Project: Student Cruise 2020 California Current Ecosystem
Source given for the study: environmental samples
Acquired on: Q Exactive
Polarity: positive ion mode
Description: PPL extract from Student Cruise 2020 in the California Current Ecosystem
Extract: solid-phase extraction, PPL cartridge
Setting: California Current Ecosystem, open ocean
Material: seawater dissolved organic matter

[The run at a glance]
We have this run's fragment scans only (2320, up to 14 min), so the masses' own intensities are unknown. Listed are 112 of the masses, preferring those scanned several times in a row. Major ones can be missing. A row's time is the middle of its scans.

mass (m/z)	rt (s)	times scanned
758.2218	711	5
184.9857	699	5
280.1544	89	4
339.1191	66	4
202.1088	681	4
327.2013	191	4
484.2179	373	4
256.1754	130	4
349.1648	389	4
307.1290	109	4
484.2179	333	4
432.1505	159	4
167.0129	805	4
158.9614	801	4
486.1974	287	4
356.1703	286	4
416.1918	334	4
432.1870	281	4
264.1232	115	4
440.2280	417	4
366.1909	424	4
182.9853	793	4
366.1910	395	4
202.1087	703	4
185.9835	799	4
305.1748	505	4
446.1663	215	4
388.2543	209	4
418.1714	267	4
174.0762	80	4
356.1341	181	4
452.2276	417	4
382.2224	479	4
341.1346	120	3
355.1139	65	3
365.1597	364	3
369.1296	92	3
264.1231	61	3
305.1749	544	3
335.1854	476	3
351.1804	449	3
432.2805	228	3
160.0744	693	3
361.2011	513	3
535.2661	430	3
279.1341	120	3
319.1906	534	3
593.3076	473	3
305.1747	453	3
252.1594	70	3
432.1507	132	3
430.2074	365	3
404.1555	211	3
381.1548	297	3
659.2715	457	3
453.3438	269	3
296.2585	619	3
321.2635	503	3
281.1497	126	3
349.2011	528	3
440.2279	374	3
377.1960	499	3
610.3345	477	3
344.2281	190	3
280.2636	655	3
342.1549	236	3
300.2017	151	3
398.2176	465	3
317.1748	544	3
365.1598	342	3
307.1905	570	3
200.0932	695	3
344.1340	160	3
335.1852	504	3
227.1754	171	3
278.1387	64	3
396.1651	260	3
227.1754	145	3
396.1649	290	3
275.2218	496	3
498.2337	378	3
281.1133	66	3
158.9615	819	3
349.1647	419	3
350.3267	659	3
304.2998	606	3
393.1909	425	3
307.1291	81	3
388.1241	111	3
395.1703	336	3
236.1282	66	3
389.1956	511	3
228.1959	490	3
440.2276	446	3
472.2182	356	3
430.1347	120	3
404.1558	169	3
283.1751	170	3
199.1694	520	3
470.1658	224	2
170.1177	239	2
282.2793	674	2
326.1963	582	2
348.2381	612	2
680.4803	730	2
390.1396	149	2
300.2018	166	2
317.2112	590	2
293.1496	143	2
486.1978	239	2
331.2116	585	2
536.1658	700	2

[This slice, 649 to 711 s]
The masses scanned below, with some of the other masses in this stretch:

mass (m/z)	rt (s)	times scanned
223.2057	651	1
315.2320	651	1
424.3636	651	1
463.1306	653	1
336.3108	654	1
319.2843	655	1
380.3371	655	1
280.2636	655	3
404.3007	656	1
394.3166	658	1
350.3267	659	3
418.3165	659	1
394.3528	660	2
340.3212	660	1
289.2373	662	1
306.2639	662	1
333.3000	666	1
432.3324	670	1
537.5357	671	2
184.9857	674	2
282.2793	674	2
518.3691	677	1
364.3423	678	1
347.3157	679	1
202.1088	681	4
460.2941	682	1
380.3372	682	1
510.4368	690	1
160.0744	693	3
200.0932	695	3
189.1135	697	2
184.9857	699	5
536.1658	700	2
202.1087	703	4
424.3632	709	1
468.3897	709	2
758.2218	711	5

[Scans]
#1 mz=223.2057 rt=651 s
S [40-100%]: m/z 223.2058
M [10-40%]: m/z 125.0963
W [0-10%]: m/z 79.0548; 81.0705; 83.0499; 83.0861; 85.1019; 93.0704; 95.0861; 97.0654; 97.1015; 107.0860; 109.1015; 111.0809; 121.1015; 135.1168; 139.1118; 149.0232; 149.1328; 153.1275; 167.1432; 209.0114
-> Composition C15H27O+; not identified further. Confidence 1.00.
Assigned peaks: 223.2058: C15H27O+ (precursor); 167.1432: C11H19O+; 153.1275: C10H17O+; 149.1328: C11H17+; 139.1118: C9H15O+; 135.1168: C10H15+; 125.0963: C8H13O+; 121.1015: C9H13+; 111.0809: C7H11O+; 109.1015: C8H13+; 107.0860: C8H11+; 97.1015: C7H13+; 97.0654: C6H9O+; 95.0861: C7H11+; 93.0704: C7H9+; 83.0861: C6H11+; 83.0499: C5H7O+; 81.0705: C6H9+; 79.0548: C6H7+

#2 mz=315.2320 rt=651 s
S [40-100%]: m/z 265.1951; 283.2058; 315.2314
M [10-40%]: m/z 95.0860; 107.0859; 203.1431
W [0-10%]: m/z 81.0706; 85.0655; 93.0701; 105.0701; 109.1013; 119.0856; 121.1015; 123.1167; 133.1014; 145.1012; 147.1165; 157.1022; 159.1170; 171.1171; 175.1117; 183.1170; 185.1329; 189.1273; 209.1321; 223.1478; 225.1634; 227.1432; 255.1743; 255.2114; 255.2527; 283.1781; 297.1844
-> Composition C21H31O2+; not identified further. Confidence 1.00.
Assigned peaks: 315.2314: C21H31O2+ (precursor); 283.2058: C20H27O+; 265.1951: C20H25+; 227.1432: C16H19O+; 203.1431: C14H19O+; 189.1273: C13H17O+; 185.1329: C14H17+; 175.1117: C12H15O+; 171.1171: C13H15+; 159.1170: C12H15+; 145.1012: C11H13+; 133.1014: C10H13+; 121.1015: C9H13+; 109.1013: C8H13+; 107.0859: C8H11+; 105.0701: C8H9+; 95.0860: C7H11+; 93.0701: C7H9+; 85.0655: C5H9O+; 81.0706: C6H9+

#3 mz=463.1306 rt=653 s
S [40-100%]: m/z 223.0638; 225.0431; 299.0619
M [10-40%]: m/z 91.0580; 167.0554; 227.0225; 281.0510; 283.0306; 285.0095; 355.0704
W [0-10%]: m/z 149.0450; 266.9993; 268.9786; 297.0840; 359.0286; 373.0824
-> Level 2: C23H25F3N2O5S | [M+H-2H2O]+ | CC1CN(c2ccc(OC(F)(F)F)cc2)CC(C)N1S(=O)(=O)c1cccc2c1CC(C(=O)O)C2.
Assigned peaks: 373.0824: C19H15F2N2O2S+; 355.0704: C19H10F3N2O2+; 299.0619: C16H13NO3S+•; 283.0306: C15H9NO3S+•; 281.0510: C16H11NO2S+•; 91.0580: C4H11S+

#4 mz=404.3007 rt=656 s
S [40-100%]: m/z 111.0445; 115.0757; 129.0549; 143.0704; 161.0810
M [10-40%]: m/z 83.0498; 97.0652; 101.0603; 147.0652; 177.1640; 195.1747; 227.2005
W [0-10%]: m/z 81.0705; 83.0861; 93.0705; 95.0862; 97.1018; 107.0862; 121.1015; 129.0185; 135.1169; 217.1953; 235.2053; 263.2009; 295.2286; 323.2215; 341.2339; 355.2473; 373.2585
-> C21H42NO6+; most likely C21H38O6 as [M+NH4]+. No structure assigned. Confidence 1.00.
Assigned peaks: 227.2005: C14H27O2+; 195.1747: C13H23O+; 177.1640: C13H21+; 161.0810: C7H13O4+; 147.0652: C6H11O4+; 143.0704: C7H11O3+; 135.1169: C10H15+; 129.0549: C6H9O3+; 121.1015: C9H13+; 115.0757: C6H11O2+; 111.0445: C6H7O2+; 101.0603: C5H9O2+; 97.1018: C7H13+; 97.0652: C6H9O+; 95.0862: C7H11+; 83.0861: C6H11+; 83.0498: C5H7O+; 81.0705: C6H9+

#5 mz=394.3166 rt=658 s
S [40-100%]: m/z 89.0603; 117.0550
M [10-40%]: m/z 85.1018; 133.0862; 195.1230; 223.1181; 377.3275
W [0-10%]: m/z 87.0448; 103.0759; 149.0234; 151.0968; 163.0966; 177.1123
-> C20H44NO6+; most likely C20H40O6 as [M+NH4]+. No structure assigned. Confidence 0.99.
Chance of each structure for C20H40O6 [M+NH4]+: CCCCCCCCCCCOCCOCCOCCOCC(=O)OC (in silico) (0.12); none of these (0.88)
Assigned peaks: 223.1181: C9H19O6+; 195.1230: C8H19O5+; 177.1123: C8H17O4+; 163.0966: C7H15O4+; 133.0862: C6H13O3+; 117.0550: C5H9O3+; 89.0603: C4H9O2+; 87.0448: C4H7O2+; 85.1018: C6H13+

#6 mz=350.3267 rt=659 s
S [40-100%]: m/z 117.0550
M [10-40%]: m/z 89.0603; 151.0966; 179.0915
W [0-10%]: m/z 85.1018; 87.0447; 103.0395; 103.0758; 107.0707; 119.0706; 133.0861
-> C19H44NO4+; most likely C19H40O4 as [M+NH4]+. No structure assigned. Confidence 0.97.
Chance of each structure for C19H40O4 [M+NH4]+: 2-[2-(2-tridecoxyethoxy)ethoxy]ethanol, CCCCCCCCCCCCCOCCOCCOCCO (0.48); none of these (0.52)
Assigned peaks: 151.0966: C6H15O4+; 117.0550: C5H9O3+; 107.0707: C4H11O3+; 103.0758: C5H11O2+; 87.0447: C4H7O2+; 85.1018: C6H13+

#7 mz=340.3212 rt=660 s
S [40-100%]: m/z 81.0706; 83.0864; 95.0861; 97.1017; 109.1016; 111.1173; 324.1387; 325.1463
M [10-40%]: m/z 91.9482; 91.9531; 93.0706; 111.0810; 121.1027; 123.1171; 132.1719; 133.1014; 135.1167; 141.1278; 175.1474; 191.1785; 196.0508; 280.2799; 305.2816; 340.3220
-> Tentative composition C21H42NO2+. Confidence 0.56.
Assigned peaks: 340.3220: C21H42NO2+ (precursor); 141.1278: C9H17O+; 135.1167: C10H15+; 133.1014: C10H13+; 123.1171: C9H15+; 111.1173: C8H15+; 111.0810: C7H11O+; 109.1016: C8H13+; 97.1017: C7H13+; 95.0861: C7H11+; 93.0706: C7H9+; 83.0864: C6H11+; 81.0706: C6H9+

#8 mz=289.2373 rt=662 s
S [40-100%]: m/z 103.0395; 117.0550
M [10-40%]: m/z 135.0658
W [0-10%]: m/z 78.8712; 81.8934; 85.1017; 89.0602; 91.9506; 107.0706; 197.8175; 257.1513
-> C16H33O4+; most likely C16H32O4 as [M+H]+. No structure assigned. Confidence 0.96.
Assigned peaks: 135.0658: C5H11O4+; 117.0550: C5H9O3+; 107.0706: C4H11O3+; 103.0395: C4H7O3+; 85.1017: C6H13+

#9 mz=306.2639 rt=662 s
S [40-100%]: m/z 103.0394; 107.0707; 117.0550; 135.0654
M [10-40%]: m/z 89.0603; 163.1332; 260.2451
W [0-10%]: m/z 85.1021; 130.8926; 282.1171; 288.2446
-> Comes out with scan 8, and the two masses fit one molecule, C16H32O4, as [M+H]+ there and [M+NH4]+ here. That would make the ion C16H36NO4+.
Assigned peaks: 163.1332: C8H19O3+; 135.0654: C5H11O4+; 117.0550: C5H9O3+; 107.0707: C4H11O3+; 103.0394: C4H7O3+; 85.1021: C6H13+

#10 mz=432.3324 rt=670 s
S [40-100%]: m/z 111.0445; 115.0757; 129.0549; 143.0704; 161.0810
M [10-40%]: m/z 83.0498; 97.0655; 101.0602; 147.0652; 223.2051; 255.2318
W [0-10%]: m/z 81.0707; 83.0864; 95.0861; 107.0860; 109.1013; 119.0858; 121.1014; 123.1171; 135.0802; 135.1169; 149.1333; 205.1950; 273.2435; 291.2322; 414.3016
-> C23H46NO6+; most likely C23H42O6 as [M+NH4]+. No structure assigned. Confidence 0.99.
Assigned peaks: 205.1950: C15H25+; 161.0810: C7H13O4+; 149.1333: C11H17+; 147.0652: C6H11O4+; 143.0704: C7H11O3+; 135.1169: C10H15+; 135.0802: C9H11O+; 129.0549: C6H9O3+; 121.1014: C9H13+; 119.0858: C9H11+; 115.0757: C6H11O2+; 111.0445: C6H7O2+; 101.0602: C5H9O2+; 97.0655: C6H9O+; 95.0861: C7H11+; 83.0498: C5H7O+; 81.0707: C6H9+

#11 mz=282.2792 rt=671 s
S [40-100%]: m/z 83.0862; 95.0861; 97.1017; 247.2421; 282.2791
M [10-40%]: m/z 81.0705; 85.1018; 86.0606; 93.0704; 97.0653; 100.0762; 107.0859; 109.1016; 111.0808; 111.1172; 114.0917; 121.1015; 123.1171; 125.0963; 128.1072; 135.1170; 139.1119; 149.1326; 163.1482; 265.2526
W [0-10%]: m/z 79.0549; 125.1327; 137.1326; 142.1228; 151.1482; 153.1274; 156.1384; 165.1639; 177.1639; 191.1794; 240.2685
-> Composition C18H36NO+; not identified further. Confidence 1.00. Likely class: Fatty Acyls. Possibly formed in the source.
Assigned peaks: 282.2791: C18H36NO+ (precursor); 247.2421: C18H31+; 165.1639: C12H21+; 156.1384: C9H18NO+; 153.1274: C10H17O+; 151.1482: C11H19+; 149.1326: C11H17+; 142.1228: C8H16NO+; 139.1119: C9H15O+; 137.1326: C10H17+; 135.1170: C10H15+; 128.1072: C7H14NO+; 125.1327: C9H17+; 125.0963: C8H13O+; 123.1171: C9H15+; 121.1015: C9H13+; 114.0917: C6H12NO+; 111.1172: C8H15+; 111.0808: C7H11O+; 109.1016: C8H13+; 107.0859: C8H11+; 100.0762: C5H10NO+; 97.1017: C7H13+; 97.0653: C6H9O+; 95.0861: C7H11+; 93.0704: C7H9+; 86.0606: C4H8NO+; 85.1018: C6H13+; 83.0862: C6H11+; 81.0705: C6H9+; 79.0549: C6H7+

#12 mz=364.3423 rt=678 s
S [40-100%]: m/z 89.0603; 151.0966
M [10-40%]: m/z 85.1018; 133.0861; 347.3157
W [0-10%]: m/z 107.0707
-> [M+NH4]+ of C20H42O4; a weak lead is 2-[2-(2-tetradecoxyethoxy)ethoxy]ethanol, CCCCCCCCCCCCCCOCCOCCOCCO or something close to it. Confidence 0.61.
Assigned peaks: 151.0966: C6H15O4+; 107.0707: C4H11O3+; 85.1018: C6H13+

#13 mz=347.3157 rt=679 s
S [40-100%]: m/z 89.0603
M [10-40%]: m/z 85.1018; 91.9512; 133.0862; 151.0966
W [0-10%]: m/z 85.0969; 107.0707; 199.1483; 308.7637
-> Appears at about the same time as scan 12, and together they fit one molecule, C20H42O4, as [M+NH4]+ there and [M+H]+ here. The ion is then C20H43O4+.
Assigned peaks: 151.0966: C6H15O4+; 107.0707: C4H11O3+; 85.1018: C6H13+

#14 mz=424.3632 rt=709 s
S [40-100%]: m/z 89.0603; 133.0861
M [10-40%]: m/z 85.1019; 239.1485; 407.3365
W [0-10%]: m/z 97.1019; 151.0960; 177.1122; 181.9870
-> Laureth-5, CCCCCCCCCCCCOCCOCCOCCOCCOCCO or a close isomer (C22H46O6, [M+NH4]+). Confidence 0.94.
Chance of each structure for C22H46O6 [M+NH4]+: Laureth-5, CCCCCCCCCCCCOCCOCCOCCOCCOCCO (0.41); none of these (0.59)
Assigned peaks: 85.1019: C6H13+

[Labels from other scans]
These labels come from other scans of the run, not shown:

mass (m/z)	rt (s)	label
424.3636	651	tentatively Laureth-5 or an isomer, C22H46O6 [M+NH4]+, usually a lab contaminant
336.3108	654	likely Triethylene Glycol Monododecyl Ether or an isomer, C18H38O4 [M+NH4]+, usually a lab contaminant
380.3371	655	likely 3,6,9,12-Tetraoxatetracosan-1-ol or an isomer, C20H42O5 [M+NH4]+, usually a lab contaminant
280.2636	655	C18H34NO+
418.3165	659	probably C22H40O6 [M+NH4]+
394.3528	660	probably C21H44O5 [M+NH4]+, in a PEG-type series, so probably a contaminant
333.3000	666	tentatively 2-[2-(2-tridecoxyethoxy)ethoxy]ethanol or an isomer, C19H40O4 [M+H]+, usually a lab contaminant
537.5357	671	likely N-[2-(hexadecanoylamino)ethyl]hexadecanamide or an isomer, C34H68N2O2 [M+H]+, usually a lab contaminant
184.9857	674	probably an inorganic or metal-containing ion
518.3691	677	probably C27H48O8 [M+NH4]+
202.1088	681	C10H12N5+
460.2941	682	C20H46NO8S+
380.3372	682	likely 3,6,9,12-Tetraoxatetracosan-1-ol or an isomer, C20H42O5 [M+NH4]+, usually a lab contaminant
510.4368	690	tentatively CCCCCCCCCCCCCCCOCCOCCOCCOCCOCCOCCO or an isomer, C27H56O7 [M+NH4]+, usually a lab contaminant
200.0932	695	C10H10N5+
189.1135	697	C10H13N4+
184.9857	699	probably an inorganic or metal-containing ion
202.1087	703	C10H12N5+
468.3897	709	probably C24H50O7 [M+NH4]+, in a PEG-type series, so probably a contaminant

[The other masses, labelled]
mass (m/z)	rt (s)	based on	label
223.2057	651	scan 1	C15H27O+
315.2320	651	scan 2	C21H31O2+
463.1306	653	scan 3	putatively CC1CN(c2ccc(OC(F)(F)F)cc2)CC(C)N1S(=O)(=O)c1cccc2c1CC(C(=O)O)C2, C23H25F3N2O5S [M+H-2H2O]+
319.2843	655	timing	probably [M+H]+ of the molecule that gives 336.3108 (likely Triethylene Glycol Monododecyl Ether or an isomer), usually a lab contaminant
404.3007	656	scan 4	probably C21H38O6 [M+NH4]+
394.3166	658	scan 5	probably C20H40O6 [M+NH4]+
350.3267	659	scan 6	probably C19H40O4 [M+NH4]+, in a PEG-type series, so probably a contaminant
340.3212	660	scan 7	tentatively C21H42NO2+
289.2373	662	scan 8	probably C16H32O4 [M+H]+
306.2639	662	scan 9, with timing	probably [M+NH4]+ of the molecule that gives 289.2373 (C16H32O4)
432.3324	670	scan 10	probably C23H42O6 [M+NH4]+
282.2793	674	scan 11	C18H36NO+
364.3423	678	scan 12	tentatively 2-[2-(2-tetradecoxyethoxy)ethoxy]ethanol or an isomer, C20H42O4 [M+NH4]+, usually a lab contaminant
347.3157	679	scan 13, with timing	probably [M+H]+ of the molecule that gives 364.3423 (tentatively 2-[2-(2-tetradecoxyethoxy)ethoxy]ethanol or an isomer), usually a lab contaminant
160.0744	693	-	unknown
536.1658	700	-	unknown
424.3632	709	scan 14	Laureth-5 or an isomer, C22H46O6 [M+NH4]+, usually a lab contaminant
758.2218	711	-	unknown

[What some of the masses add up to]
- At 654 s, 2 masses probably come from one molecule, likely Triethylene Glycol Monododecyl Ether or an isomer (C18H38O4), usually a lab contaminant: 336.3108 [M+NH4]+ and 319.2843 [M+H]+.
- At 662 s, 2 masses probably come from one molecule, C16H32O4: 289.2373 [M+H]+ and 306.2639 [M+NH4]+.
- At 678 s, 2 masses probably come from one molecule, tentatively 2-[2-(2-tetradecoxyethoxy)ethoxy]ethanol or an isomer (C20H42O4), usually a lab contaminant: 364.3423 [M+NH4]+ and 347.3157 [M+H]+.